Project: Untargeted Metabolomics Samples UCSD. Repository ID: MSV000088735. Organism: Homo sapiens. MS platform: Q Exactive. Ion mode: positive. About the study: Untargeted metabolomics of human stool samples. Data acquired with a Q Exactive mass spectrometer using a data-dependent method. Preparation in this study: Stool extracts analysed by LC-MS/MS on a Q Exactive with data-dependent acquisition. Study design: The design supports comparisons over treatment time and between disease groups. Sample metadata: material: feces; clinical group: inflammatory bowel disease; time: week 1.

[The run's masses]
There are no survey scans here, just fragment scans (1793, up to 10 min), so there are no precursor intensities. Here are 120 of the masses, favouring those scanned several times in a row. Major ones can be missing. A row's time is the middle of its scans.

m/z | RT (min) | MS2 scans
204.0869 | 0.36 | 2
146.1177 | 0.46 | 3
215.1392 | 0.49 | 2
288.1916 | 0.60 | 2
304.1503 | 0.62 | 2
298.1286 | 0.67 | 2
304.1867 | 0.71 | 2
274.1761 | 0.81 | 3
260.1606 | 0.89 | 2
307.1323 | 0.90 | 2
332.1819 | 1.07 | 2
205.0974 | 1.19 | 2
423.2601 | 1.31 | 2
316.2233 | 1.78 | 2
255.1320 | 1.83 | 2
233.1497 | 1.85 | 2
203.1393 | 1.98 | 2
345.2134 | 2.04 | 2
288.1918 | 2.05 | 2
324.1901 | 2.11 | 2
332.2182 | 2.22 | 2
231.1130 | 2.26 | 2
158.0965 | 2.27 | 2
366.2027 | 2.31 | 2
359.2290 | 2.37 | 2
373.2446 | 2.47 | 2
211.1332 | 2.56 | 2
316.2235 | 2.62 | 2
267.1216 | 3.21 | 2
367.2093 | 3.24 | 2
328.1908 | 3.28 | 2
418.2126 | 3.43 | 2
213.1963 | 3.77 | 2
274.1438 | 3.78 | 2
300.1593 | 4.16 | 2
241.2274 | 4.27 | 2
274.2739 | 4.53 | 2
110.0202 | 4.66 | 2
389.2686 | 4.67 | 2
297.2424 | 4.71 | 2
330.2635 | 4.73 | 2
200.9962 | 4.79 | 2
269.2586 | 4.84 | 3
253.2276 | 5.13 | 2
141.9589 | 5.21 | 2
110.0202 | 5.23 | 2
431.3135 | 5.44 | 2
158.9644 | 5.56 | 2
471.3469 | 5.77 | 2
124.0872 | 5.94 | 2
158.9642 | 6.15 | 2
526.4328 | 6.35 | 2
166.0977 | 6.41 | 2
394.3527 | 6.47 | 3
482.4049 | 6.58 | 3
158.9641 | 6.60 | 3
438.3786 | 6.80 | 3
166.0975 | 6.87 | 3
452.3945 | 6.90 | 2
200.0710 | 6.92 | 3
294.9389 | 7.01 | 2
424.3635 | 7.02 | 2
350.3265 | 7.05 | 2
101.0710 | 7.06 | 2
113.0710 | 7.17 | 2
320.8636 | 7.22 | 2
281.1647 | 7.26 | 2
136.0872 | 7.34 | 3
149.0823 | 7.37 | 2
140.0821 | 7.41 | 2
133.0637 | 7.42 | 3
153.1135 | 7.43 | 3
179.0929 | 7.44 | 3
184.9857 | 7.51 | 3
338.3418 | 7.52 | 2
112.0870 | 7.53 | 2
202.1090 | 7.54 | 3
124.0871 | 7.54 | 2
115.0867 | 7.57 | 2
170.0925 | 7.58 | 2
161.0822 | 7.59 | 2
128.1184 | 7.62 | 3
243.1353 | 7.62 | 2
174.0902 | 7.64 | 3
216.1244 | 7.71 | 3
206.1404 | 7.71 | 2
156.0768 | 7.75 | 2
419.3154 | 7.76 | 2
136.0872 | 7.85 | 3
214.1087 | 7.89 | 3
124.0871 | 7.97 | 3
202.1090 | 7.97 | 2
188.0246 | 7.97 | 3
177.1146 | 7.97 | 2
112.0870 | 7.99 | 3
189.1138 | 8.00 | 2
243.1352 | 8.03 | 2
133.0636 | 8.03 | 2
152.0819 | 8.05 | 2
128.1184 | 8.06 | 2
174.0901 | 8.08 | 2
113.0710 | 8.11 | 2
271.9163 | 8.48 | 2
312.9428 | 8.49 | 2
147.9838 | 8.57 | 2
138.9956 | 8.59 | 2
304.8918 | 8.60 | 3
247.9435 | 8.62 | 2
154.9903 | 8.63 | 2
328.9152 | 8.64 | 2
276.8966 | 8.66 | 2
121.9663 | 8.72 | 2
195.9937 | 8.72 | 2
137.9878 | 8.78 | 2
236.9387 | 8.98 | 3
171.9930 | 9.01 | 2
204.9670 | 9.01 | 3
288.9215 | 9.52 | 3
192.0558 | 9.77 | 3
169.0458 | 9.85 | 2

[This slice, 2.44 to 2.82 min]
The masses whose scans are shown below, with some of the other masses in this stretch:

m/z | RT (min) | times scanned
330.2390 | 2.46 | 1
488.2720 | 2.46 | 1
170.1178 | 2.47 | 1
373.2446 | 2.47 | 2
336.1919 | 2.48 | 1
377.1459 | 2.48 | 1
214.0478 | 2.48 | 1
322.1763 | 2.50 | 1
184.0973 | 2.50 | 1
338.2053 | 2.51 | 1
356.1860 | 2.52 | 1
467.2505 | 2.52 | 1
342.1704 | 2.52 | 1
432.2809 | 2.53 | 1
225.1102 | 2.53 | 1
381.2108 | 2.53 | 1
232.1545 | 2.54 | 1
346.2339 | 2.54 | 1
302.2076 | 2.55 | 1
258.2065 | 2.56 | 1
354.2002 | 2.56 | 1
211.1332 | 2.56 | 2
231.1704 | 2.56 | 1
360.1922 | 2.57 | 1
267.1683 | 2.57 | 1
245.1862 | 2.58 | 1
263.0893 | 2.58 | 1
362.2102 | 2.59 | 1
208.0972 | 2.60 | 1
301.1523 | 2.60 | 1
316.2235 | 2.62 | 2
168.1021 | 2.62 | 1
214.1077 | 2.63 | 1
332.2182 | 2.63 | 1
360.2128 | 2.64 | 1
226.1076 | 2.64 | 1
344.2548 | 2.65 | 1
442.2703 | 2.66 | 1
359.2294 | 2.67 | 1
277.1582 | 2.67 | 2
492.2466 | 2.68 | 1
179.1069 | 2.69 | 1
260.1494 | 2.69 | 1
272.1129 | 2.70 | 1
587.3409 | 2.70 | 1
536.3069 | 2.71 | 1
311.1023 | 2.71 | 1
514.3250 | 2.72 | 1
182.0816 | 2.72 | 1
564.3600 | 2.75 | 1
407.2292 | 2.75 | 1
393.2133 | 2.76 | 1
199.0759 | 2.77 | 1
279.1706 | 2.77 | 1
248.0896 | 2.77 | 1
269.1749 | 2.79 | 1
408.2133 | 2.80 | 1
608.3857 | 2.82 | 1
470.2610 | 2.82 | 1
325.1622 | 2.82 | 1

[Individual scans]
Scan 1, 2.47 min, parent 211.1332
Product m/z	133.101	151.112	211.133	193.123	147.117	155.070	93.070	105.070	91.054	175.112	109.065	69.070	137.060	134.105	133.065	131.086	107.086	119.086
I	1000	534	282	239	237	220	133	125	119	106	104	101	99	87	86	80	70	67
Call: [M+H]+ of Jasmonic acid (C12H18O3); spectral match. CCC=CCC1C(=O)CCC1CC(=O)O.
Assigned peaks:
  69.070: C5H9+ from *CC=CCC
  91.054: C7H7+ (C5H12O3 lost)
  93.070: C7H9+ (C5H10O3 lost)
  105.070: C8H9+ (C4H10O3 lost)
  107.086: C8H11+ (C4H8O3 lost)
  109.065: C7H9O+ (C5H10O2 lost)
  119.086: C9H11+ (C3H8O3 lost)
  131.086: C10H11+
  133.101: C10H13+ (C2H6O3 lost)
  137.060: C8H9O2+ (C4H10O lost)
  147.117: C11H15+ (CH2O2 + H2O lost)
  151.112: C10H15O+ from *C1CCC(=O)C1CC=CCC
  155.070: C8H11O3+ from *CC1C(=O)CCC1CC(=O)O
  175.112: C12H15O+ (2 H2O lost)
  193.123: C12H17O2+ (H2O lost)
  211.133: precursor

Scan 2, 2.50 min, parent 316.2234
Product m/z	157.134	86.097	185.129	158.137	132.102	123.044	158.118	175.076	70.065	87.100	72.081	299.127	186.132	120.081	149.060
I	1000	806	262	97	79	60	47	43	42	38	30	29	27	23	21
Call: C15H30N3O4+; most likely C15H29N3O4 as [M+H]+. No structure assigned.
Ranked candidates for C15H29N3O4 [M+H]+:
  Ala-Ile-Ile, CCC(C)C(NC(=O)C(NC(=O)C(C)N)C(C)CC)C(=O)O, p=0.08
  Ala-Ile-Leu, CCC(C)C(NC(=O)C(C)N)C(=O)NC(CC(C)C)C(=O)O, p=0.06
  Ala-Leu-Ile, CCC(C)C(NC(=O)C(CC(C)C)NC(=O)C(C)N)C(=O)O, p=0.05
  Ala-Leu-Leu, CC(C)CC(NC(=O)C(CC(C)C)NC(=O)C(C)N)C(=O)O, p=0.03
  none of these, p=0.78
Assigned peaks:
  70.065: C4H8N+
  86.097: C5H12N+
  123.044: C7H7O2+
  132.102: C6H14NO2+ (C9H16N2O2 lost)
  157.134: C8H17N2O+ (C7H13NO3 lost)
  158.118: C8H16NO2+ (C7H14N2O2 lost)
  185.129: C9H17N2O2+ (C6H13NO2 lost)

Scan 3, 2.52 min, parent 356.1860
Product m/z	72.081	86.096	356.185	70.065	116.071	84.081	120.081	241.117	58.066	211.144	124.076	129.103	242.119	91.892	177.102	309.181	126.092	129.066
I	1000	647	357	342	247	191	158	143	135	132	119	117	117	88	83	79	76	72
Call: Best ion formula, uncertain: C21H26NO4+.
Assigned peaks:
  58.066: C3H8N+
  70.065: C4H8N+
  72.081: C4H10N+
  84.081: C5H10N+
  86.096: C5H12N+
  116.071: C5H10NO2+
  120.081: C8H10N+
  124.076: C7H10NO+
  126.092: C7H12NO+
  356.185: precursor

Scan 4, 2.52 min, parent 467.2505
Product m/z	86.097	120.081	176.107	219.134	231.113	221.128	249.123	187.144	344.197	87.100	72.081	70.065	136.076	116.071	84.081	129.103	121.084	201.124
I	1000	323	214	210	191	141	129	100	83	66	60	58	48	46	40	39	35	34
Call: C22H35N4O7+; most likely C22H34N4O7 as [M+H]+. No structure assigned. Class: Polypeptides.
Ranked candidates for C22H34N4O7 [M+H]+:
  CCC(C)C(NC(=O)C(NC(=O)C(N)Cc1ccccc1)C(C)O)C(=O)NC(CO)C(=O)O (in silico), p=0.15
  none of these, p=0.85
Assigned peaks:
  70.065: C4H8N+
  72.081: C4H10N+
  84.081: C5H10N+
  86.097: C5H12N+
  116.071: C5H10NO2+
  120.081: C8H10N+
  136.076: C8H10NO+
  176.107: C11H14NO+
  187.144: C9H19N2O2+
  219.134: C9H19N2O4+
  221.128: C12H17N2O2+
  231.113: C13H15N2O2+
  249.123: C13H17N2O3+
  344.197: C19H26N3O3+ (C3H9NO4 lost)

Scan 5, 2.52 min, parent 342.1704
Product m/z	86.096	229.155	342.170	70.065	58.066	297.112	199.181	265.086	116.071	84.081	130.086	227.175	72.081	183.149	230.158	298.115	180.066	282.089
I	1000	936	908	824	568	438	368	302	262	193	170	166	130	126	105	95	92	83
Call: C20H24NO4+; most likely C20H24NO4 as [M]+. No structure assigned.
Ranked candidates:
  Magnoflorine, COc1cc2c3c(c1[O-])-c1c(ccc(OC)c1O)CC3[N+](C)(C)CC2 as [M]+, p=0.11
  COc1cc2c(cc1O)CC1c3c(cc(O)c(OC)c3-2)CC[N+]1(C)C as [M]+, p=0.07
  CCN1CCc2cc(OC)c(O)c3c2C1Cc1cc(O)c(OC)cc1-3 as [M+H]+, p=0.06
  COc1ccc2c(c1O)-c1c(OC)c(O)cc3c1C(C2)[N+](C)(C)CC3 as [M]+, p=0.05
  COc1cc2c3c(c1O)-c1c(ccc(O)c1OC)CC3[N+](C)(C)CC2 as [M]+, p=0.04
  none of these, p=0.67
Assigned peaks:
  58.066: C3H8N+
  70.065: C4H8N+
  72.081: C4H10N+
  84.081: C5H10N+
  86.096: C5H12N+
  116.071: C5H10NO2+
  130.086: C6H12NO2+
  180.066: C9H10NO3+ (C11H14O lost)
  265.086: C17H13O3+
  297.112: C18H17O4+ (C2H7N lost)
  342.170: precursor

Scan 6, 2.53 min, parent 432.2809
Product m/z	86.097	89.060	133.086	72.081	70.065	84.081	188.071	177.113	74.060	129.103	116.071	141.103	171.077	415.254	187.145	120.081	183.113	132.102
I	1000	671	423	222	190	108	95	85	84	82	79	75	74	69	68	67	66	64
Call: The ion is C18H42NO10+.
Assigned peaks:
  89.060: C4H9O2+
  133.086: C6H13O3+
  177.113: C8H17O4+
  188.071: C11H10NO2+
  415.254: C18H39O10+ (NH3 lost)

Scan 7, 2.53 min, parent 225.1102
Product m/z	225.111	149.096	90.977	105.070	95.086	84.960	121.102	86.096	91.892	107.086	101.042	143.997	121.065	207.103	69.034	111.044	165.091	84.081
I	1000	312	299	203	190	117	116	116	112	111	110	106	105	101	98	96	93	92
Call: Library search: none. Formula: undetermined. Low-mass fragments fit 111.044 C6H7O2+, 107.086 C8H11+, 95.086 C7H11+, 86.096 C5H12N+, 84.081 C5H10N+, 69.034 C4H5O+.

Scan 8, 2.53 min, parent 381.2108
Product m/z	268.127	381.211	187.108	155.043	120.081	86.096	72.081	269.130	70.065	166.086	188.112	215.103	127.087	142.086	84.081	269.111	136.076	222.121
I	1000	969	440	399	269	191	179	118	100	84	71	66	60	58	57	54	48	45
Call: Tentatively Leu-Asn-Ile, CCC(C)C(NC(=O)C(CC(N)=O)NC(=O)C(N)CC(C)C)C(=O)O or a related isomer (C16H30N4O5, [M+Na]+). Class: Polypeptides.
Assigned peaks:
  70.065: C4H8N+
  72.081: C4H10N+
  84.081: C5H10N+
  86.096: C5H12N+
  120.081: C8H10N+
  127.087: C6H11N2O+
  136.076: C8H10NO+
  142.086: C7H12NO2+
  155.043: C4H8N2NaO3+
  166.086: C9H12NO2+
  187.108: C8H15N2O3+ (C8H15N2NaO2 lost)
  215.103: C9H15N2O4+ (C7H15N2NaO lost)
  222.121: C9H17N3NaO2+ (C7H13NO3 lost)
  268.127: C10H19N3NaO4+ (C6H11NO lost)
  269.111: C10H18N2NaO5+ (C6H12N2 lost)
  381.211: precursor

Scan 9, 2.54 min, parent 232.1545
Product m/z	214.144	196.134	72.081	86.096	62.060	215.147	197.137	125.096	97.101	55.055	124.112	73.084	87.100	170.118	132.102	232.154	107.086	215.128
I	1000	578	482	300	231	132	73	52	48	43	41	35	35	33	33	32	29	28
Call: The ion is C11H22NO4+.
Assigned peaks:
  55.055: C4H7+ (C7H15NO4 lost)
  62.060: C2H8NO+ (C9H14O3 lost)
  72.081: C4H10N+ (C7H12O4 lost)
  86.096: C5H12N+ (C6H10O4 lost)
  97.101: C7H13+ (C4H9NO4 lost)
  124.112: C8H14N+ (C3H8O4 lost)
  125.096: C8H13O+ (C3H9NO3 lost)
  196.134: C11H18NO2+ (2 H2O lost)
  214.144: C11H20NO3+ (H2O lost)
  232.154: precursor

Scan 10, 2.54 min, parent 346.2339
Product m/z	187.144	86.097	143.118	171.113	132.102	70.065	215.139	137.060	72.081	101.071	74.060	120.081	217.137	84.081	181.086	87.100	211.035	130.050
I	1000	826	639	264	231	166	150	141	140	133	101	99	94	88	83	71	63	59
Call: Tentatively Thr-Ile-Ile, CCC(C)C(NC(=O)C(NC(=O)C(N)C(C)O)C(C)CC)C(=O)O or a related isomer (C16H31N3O5, [M+H]+).
Assigned peaks:
  70.065: C4H8N+
  72.081: C4H10N+
  74.060: C3H8NO+
  84.081: C5H10N+
  86.097: C5H12N+
  101.071: C4H9N2O+
  120.081: C8H10N+
  130.050: C5H8NO3+
  132.102: C6H14NO2+
  137.060: C8H9O2+
  143.118: C7H15N2O+
  171.113: C8H15N2O2+ (C8H17NO3 lost)
  181.086: C10H13O3+
  187.144: C9H19N2O2+ (C7H13NO3 lost)
  215.139: C10H19N2O3+ (C6H13NO2 lost)

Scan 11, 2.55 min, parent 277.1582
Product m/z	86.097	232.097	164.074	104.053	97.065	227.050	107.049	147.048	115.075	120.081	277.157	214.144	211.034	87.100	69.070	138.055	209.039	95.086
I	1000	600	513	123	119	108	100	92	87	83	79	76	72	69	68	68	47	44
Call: C12H25N2O3S+; most likely C12H24N2O3S as [M+H]+. No structure assigned. Class: Carboxylic acids and derivatives.
Assigned peaks:
  69.070: C5H9+
  86.097: C5H12N+ (C7H13NO3S lost)
  95.086: C7H11+ (C5H14N2O3S lost)
  97.065: C6H9O+ (C6H16N2O2S lost)
  104.053: C4H10NS+ (C8H15NO3 lost)
  107.049: C7H7O+
  115.075: C6H11O2+ (C6H14N2OS lost)
  120.081: C8H10N+
  138.055: C7H8NO2+
  147.048: C6H11O2S+ (C6H14N2O lost)
  164.074: C6H14NO2S+ (C6H11NO lost)
  214.144: C11H20NO3+ (CH5NS lost)
  277.157: precursor

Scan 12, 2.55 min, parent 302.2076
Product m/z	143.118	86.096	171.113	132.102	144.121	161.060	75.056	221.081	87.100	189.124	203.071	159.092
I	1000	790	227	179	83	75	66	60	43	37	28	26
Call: C14H28N3O4+; most likely C14H27N3O4 as [M+H]+. No structure assigned.
Ranked candidates for C14H27N3O4 [M+H]+:
  Gly-Ile-Ile, CCC(C)C(NC(=O)C(NC(=O)CN)C(C)CC)C(=O)O, p=0.17
  Gly-Leu-Ile, CCC(C)C(NC(=O)C(CC(C)C)NC(=O)CN)C(=O)O, p=0.05
  Gly-Ile-Leu, CCC(C)C(NC(=O)CN)C(=O)NC(CC(C)C)C(=O)O, p=0.04
  none of these, p=0.74
Assigned peaks:
  75.056: C2H7N2O+
  86.096: C5H12N+
  132.102: C6H14NO2+ (C8H14N2O2 lost)
  143.118: C7H15N2O+ (C7H13NO3 lost)
  161.060: C10H9O2+
  171.113: C8H15N2O2+ (C6H13NO2 lost)

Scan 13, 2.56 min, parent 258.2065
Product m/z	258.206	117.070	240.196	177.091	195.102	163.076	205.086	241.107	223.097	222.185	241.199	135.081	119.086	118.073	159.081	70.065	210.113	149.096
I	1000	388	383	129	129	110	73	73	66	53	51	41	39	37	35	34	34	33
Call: C14H28NO3+; most likely C14H27NO3 as [M+H]+. No structure assigned.
Ranked candidates for C14H27NO3 [M+H]+:
  CC1NC(CCCCCCCC(=O)O)CCC1O, p=0.14
  none of these, p=0.86
Assigned peaks:
  70.065: C4H8N+ (C10H20O3 lost)
  117.070: C9H9+
  119.086: C9H11+
  135.081: C9H11O+
  222.185: C14H24NO+ (2 H2O lost)
  240.196: C14H26NO2+ (H2O lost)
  258.206: precursor

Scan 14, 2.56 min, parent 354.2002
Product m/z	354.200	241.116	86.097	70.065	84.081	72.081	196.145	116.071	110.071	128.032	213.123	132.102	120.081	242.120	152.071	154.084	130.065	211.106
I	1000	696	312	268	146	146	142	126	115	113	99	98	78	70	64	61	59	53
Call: C15H29N3NaO5+; most likely C15H29N3O5 as [M+Na]+. No structure assigned.
Assigned peaks:
  70.065: C4H8N+
  72.081: C4H10N+
  84.081: C5H10N+
  86.097: C5H12N+
  110.071: C5H8N3+
  116.071: C5H10NO2+
  120.081: C8H10N+
  128.032: C3H7NNaO3+
  130.065: C9H8N+
  132.102: C6H14NO2+
  152.071: C8H10NO2+
  154.084: C6H13NNaO2+
  196.145: C10H18N3O+ (C5H11NaO4 lost)
  211.106: C8H16N2NaO3+ (C7H13NO2 lost)
  213.123: C10H17N2O3+ (C5H12NNaO2 lost)
  241.116: C9H18N2NaO4+ (C6H11NO lost)
  354.200: precursor

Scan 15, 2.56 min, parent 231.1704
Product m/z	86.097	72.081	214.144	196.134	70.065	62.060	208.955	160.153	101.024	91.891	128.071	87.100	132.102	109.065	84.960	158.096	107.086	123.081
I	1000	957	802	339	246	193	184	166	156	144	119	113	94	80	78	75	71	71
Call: The ion is C11H23N2O3+. Class: Carboxylic acids and derivatives.
Assigned peaks:
  62.060: C2H8NO+ (C9H15NO2 lost)
  70.065: C4H8N+ (C7H15NO3 lost)
  72.081: C4H10N+ (C7H13NO3 lost)
  86.097: C5H12N+ (C6H11NO3 lost)
  101.024: C4H5O3+ (C7H18N2 lost)
  107.086: C8H11+
  109.065: C7H9O+
  123.081: C8H11O+
  128.071: C6H10NO2+ (C5H13NO lost)
  132.102: C6H14NO2+ (C5H9NO lost)
  196.134: C11H18NO2+ (H2O + NH3 lost)
  214.144: C11H20NO3+ (NH3 lost)

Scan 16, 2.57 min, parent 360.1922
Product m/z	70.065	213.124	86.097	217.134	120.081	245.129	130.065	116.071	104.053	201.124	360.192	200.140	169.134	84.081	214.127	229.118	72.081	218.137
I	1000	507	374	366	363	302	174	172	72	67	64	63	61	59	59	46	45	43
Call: Likely Phe-Pro-Pro, NC(Cc1ccccc1)C(=O)N1CCCC1C(=O)N1CCCC1C(=O)O or a close isomer (C19H25N3O4, [M+H]+). Class: Polypeptides.
Assigned peaks:
  70.065: C4H8N+
  72.081: C4H10N+
  84.081: C5H10N+
  86.097: C5H12N+
  116.071: C5H10NO2+
  120.081: C8H10N+
  130.065: C9H8N+
  169.134: C9H17N2O+ (C10H9NO3 lost)
  200.140: C9H18N3O2+ (C10H8O2 lost)
  201.124: C9H17N2O3+ (C10H9NO lost)
  213.124: C10H17N2O3+ (C9H9NO lost)
  217.134: C13H17N2O+ (C6H9NO3 lost)
  229.118: C10H17N2O4+ (C9H9N lost)
  245.129: C14H17N2O2+ (C5H9NO2 lost)
  360.192: precursor

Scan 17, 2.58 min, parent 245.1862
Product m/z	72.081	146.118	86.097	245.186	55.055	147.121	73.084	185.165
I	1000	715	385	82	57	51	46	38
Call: C12H25N2O3+; most likely C12H24N2O3 as [M+H]+. No structure assigned. Class: Carboxylic acids and derivatives.
Assigned peaks:
  55.055: C4H7+ (C8H18N2O3 lost)
  72.081: C4H10N+ (C8H15NO3 lost)
  86.097: C5H12N+ (C7H13NO3 lost)
  146.118: C7H16NO2+ (C5H9NO lost)
  245.186: precursor

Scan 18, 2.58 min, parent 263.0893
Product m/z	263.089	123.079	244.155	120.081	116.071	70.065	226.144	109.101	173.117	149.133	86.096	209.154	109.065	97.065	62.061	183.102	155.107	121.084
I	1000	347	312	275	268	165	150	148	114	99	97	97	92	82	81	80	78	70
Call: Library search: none. Formula: undetermined. Low-mass fragments fit 155.107 C9H15O2+, 120.081 C8H10N+, 116.071 C5H10NO2+, 109.101 C8H13+, 109.065 C7H9O+, 97.065 C6H9O+, 86.096 C5H12N+, 70.065 C4H8N+, 62.061 C2H8NO+.

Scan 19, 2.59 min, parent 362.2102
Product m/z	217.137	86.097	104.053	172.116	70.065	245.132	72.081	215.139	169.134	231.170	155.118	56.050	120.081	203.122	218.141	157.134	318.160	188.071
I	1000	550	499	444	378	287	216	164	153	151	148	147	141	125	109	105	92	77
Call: C16H32N3O4S+; most likely C16H31N3O4S as [M+H]+. No structure assigned.
Ranked candidates for C16H31N3O4S [M+H]+:
  Met-Ile-Val, CCC(C)C(NC(=O)C(N)CCSC)C(=O)NC(C(=O)O)C(C)C, p=0.11
  Met-Leu-Val, CSCCC(N)C(=O)NC(CC(C)C)C(=O)NC(C(=O)O)C(C)C, p=0.09
  none of these, p=0.80
Assigned peaks:
  56.050: C3H6N+
  70.065: C4H8N+
  72.081: C4H10N+
  86.097: C5H12N+
  104.053: C4H10NS+
  120.081: C8H10N+
  155.118: C8H15N2O+
  157.134: C8H17N2O+
  169.134: C9H17N2O+ (C7H15NO3S lost)
  172.116: C9H18NS+ (C7H14N2O4 lost)
  188.071: C11H10NO2+
  203.122: C9H19N2OS+ (C7H13NO3 lost)
  215.139: C10H19N2O3+ (C6H13NOS lost)
  217.137: C10H21N2OS+ (C6H11NO3 lost)
  231.170: C11H23N2O3+ (C5H9NOS lost)
  245.132: C11H21N2O2S+ (C5H11NO2 lost)

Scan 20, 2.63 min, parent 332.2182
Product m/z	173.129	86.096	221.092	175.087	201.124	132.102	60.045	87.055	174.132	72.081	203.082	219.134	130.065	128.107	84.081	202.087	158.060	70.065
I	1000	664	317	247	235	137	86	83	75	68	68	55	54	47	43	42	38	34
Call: Appears at about the same time as scan 14, and together they fit one molecule, C15H29N3O5, as [M+Na]+ there and [M+H]+ here. Tentatively Ser-Ile-Leu, CCC(C)C(NC(=O)C(N)CO)C(=O)NC(CC(C)C)C(=O)O or a related isomer (C15H29N3O5, [M+H]+). Class: Carboxylic acids and derivatives.
Assigned peaks:
  60.045: C2H6NO+
  72.081: C4H10N+
  84.081: C5H10N+
  86.096: C5H12N+
  87.055: C3H7N2O+
  128.107: C7H14NO+
  130.065: C9H8N+
  132.102: C6H14NO2+
  173.129: C8H17N2O2+ (C7H13NO3 lost)
  175.087: C10H11N2O+
  201.124: C9H17N2O3+ (C6H13NO2 lost)
  219.134: C9H19N2O4+ (C6H11NO lost)

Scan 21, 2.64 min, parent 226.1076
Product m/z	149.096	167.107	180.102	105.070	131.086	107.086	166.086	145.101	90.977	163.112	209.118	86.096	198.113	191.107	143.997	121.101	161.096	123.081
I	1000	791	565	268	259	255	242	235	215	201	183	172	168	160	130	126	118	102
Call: The ion is C11H16NO4+.
Assigned peaks:
  86.096: C5H12N+ (C6H4O4 lost)
  105.070: C8H9+ (C3H7NO4 lost)
  107.086: C8H11+ (C3H5NO4 lost)
  121.101: C9H13+ (C2H3NO4 lost)
  123.081: C8H11O+ (C3H5NO3 lost)
  131.086: C10H11+ (CH5NO4 lost)
  149.096: C10H13O+ (CH3NO3 lost)
  166.086: C9H12NO2+ (C2H4O2 lost)
  167.107: C10H15O2+ (CHNO2 lost)
  180.102: C10H14NO2+ (CH2O2 lost)
  198.113: C10H16NO3+ (CO lost)

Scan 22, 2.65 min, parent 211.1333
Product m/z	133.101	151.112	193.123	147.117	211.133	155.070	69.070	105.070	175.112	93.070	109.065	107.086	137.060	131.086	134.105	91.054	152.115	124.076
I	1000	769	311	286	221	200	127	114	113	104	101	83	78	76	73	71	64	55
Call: Level 2: Jasmonic acid | C12H18O3 | [M+H]+ | CCC=CCC1C(=O)CCC1CC(=O)O.
Assigned peaks:
  69.070: C5H9+ from *CC=CCC
  91.054: C7H7+ (C5H12O3 lost)
  93.070: C7H9+ (C5H10O3 lost)
  105.070: C8H9+ (C4H10O3 lost)
  107.086: C8H11+ (C4H8O3 lost)
  109.065: C7H9O+ (C5H10O2 lost)
  131.086: C10H11+
  133.101: C10H13+ (C2H6O3 lost)
  137.060: C8H9O2+ (C4H10O lost)
  147.117: C11H15+ (CH2O2 + H2O lost)
  151.112: C10H15O+ from *C1CCC(=O)C1CC=CCC
  155.070: C8H11O3+ from *CC1C(=O)CCC1CC(=O)O
  175.112: C12H15O+ (2 H2O lost)
  193.123: C12H17O2+ (H2O lost)
  211.133: precursor

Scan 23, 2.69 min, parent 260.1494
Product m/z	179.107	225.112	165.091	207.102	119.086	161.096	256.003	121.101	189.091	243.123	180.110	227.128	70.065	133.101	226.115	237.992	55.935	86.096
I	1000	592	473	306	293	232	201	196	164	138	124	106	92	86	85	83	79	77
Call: The ion is C12H22NO5+.
Assigned peaks:
  119.086: C9H11+
  121.101: C9H13+ (C3H9NO5 lost)
  133.101: C10H13+
  161.096: C11H13O+
  165.091: C10H13O2+
  179.107: C11H15O2+
  189.091: C12H13O2+
  207.102: C12H15O3+ (2 H2O + NH3 lost)
  225.112: C12H17O4+ (H2O + NH3 lost)
  243.123: C12H19O5+ (NH3 lost)

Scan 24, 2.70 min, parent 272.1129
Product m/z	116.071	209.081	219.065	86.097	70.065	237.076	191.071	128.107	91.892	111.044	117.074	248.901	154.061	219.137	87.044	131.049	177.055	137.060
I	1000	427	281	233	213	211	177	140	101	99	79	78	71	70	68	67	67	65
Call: Best ion formula, uncertain: C12H18NO6+.
Assigned peaks:
  70.065: C4H8N+
  86.097: C5H12N+ (C7H6O6 lost)
  87.044: C4H7O2+ (C8H11NO4 lost)
  111.044: C6H7O2+ (C6H11NO4 lost)
  116.071: C5H10NO2+ (C7H8O4 lost)
  128.107: C7H14NO+ (C5H4O5 lost)
  131.049: C9H7O+
  137.060: C8H9O2+ (C4H9NO4 lost)
  177.055: C10H9O3+
  191.071: C11H11O3+
  209.081: C11H13O4+ (CH5NO2 lost)
  219.065: C12H11O4+ (2 H2O + NH3 lost)
  237.076: C12H13O5+ (H2O + NH3 lost)

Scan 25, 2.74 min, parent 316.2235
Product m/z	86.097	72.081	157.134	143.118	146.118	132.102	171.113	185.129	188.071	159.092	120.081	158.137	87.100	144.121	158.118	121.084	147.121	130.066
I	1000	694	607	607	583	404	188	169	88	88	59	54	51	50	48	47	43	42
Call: C15H30N3O4+; most likely C15H29N3O4 as [M+H]+. No structure assigned.
Assigned peaks:
  72.081: C4H10N+
  86.097: C5H12N+
  120.081: C8H10N+
  130.066: C9H8N+
  132.102: C6H14NO2+ (C9H16N2O2 lost)
  143.118: C7H15N2O+ (C8H15NO3 lost)
  146.118: C7H16NO2+ (C8H14N2O2 lost)
  157.134: C8H17N2O+ (C7H13NO3 lost)
  158.118: C8H16NO2+ (C7H14N2O2 lost)
  159.092: C10H11N2+
  171.113: C8H15N2O2+ (C7H15NO2 lost)
  185.129: C9H17N2O2+ (C6H13NO2 lost)

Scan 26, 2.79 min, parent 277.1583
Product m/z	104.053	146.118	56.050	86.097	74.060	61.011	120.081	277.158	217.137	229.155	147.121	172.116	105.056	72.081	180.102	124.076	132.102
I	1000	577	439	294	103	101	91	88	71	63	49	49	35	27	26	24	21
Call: Level 3: related to the [M+H]+ ion of Met-Leu, CSCCC(N)C(=O)NC(CC(C)C)C(=O)O, with +CH2 (+14.0157 Da). That gives C12H24N2O3S ([M+H]+). Probably one more CH2 (methylated form or homolog); the site is not known. The scaffold is a hypothesis.
Assigned peaks:
  56.050: C3H6N+
  61.011: C2H5S+
  74.060: C3H8NO+
  86.097: C5H12N+ (C7H13NO3S lost)
  104.053: C4H10NS+ (C8H15NO3 lost)
  120.081: C8H10N+
  132.102: C6H14NO2+ (C6H11NOS lost)
  146.118: C7H16NO2+ (C5H9NOS lost)
  172.116: C9H18NS+ (C3H7NO3 lost)
  217.137: C10H21N2OS+ (C2H4O2 lost)
  229.155: C11H21N2O3+ (CH4S lost)
  277.158: precursor

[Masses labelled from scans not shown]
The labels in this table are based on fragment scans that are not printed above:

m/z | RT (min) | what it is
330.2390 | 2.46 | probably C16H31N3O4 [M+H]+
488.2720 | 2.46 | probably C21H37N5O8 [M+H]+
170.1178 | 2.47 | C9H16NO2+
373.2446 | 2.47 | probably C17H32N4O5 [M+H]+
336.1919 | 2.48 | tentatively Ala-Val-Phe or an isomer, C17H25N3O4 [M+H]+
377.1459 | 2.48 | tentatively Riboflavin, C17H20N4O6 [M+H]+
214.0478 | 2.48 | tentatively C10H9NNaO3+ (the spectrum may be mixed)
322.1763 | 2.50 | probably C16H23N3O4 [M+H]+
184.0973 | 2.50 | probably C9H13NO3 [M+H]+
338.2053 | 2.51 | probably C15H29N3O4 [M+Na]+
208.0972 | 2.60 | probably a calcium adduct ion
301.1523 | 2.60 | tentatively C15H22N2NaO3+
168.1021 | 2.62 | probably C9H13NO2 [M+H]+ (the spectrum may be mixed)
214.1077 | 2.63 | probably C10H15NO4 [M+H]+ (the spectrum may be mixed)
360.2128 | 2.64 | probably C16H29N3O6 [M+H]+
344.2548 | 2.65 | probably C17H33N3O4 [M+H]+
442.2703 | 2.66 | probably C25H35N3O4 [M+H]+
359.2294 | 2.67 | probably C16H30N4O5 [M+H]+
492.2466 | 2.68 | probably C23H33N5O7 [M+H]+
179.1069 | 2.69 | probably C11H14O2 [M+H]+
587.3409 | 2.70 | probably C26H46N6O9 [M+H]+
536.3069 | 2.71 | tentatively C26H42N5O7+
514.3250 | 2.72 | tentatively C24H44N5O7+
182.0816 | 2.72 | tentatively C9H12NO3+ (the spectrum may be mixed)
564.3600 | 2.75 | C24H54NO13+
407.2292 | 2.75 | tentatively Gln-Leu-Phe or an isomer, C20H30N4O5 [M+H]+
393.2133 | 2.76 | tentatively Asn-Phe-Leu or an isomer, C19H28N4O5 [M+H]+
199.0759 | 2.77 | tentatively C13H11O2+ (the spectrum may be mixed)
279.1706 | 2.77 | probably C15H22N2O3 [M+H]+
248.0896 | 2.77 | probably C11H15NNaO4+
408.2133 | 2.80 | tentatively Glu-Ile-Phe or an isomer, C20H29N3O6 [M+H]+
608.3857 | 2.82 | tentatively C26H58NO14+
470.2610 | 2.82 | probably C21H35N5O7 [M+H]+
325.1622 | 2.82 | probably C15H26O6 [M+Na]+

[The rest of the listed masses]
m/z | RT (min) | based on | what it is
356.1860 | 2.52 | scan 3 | tentatively C21H26NO4+
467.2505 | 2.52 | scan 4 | probably C22H34N4O7 [M+H]+
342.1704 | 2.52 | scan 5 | probably C20H24NO4 [M]+
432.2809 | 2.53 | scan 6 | C18H42NO10+
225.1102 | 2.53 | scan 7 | unknown
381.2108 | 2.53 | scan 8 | tentatively Leu-Asn-Ile or an isomer, C16H30N4O5 [M+Na]+
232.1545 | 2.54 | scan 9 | C11H22NO4+
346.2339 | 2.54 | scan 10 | tentatively Thr-Ile-Ile or an isomer, C16H31N3O5 [M+H]+
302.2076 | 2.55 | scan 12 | probably C14H27N3O4 [M+H]+
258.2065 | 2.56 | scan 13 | probably C14H27NO3 [M+H]+
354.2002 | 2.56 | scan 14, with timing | probably [M+Na]+ of the molecule that gives 332.2182 (tentatively Ser-Ile-Leu or an isomer)
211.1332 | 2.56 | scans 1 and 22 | putatively Jasmonic acid, C12H18O3 [M+H]+
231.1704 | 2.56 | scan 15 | C11H23N2O3+
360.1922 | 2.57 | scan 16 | likely Phe-Pro-Pro or an isomer, C19H25N3O4 [M+H]+
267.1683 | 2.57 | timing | probably [M+Na]+ of the molecule that gives 245.1862 (C12H24N2O3)
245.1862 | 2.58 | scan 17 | probably C12H24N2O3 [M+H]+
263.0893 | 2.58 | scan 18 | unknown
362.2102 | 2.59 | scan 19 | probably C16H31N3O4S [M+H]+
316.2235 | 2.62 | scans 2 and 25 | probably C15H29N3O4 [M+H]+
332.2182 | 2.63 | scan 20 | tentatively Ser-Ile-Leu or an isomer, C15H29N3O5 [M+H]+
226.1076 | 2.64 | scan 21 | C11H16NO4+
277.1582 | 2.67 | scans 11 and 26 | probably C12H24N2O3S [M+H]+
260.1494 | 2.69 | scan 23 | C12H22NO5+
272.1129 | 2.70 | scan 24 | tentatively C12H18NO6+
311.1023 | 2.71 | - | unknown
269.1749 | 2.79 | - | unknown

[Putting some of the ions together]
- At 2.58 min, 2 masses probably come from one molecule, C12H24N2O3: 245.1862 [M+H]+ and 267.1683 [M+Na]+.
- At 2.63 min, 2 masses probably come from one molecule, tentatively Ser-Ile-Leu or an isomer (C15H29N3O5): 332.2182 [M+H]+ and 354.2002 [M+Na]+.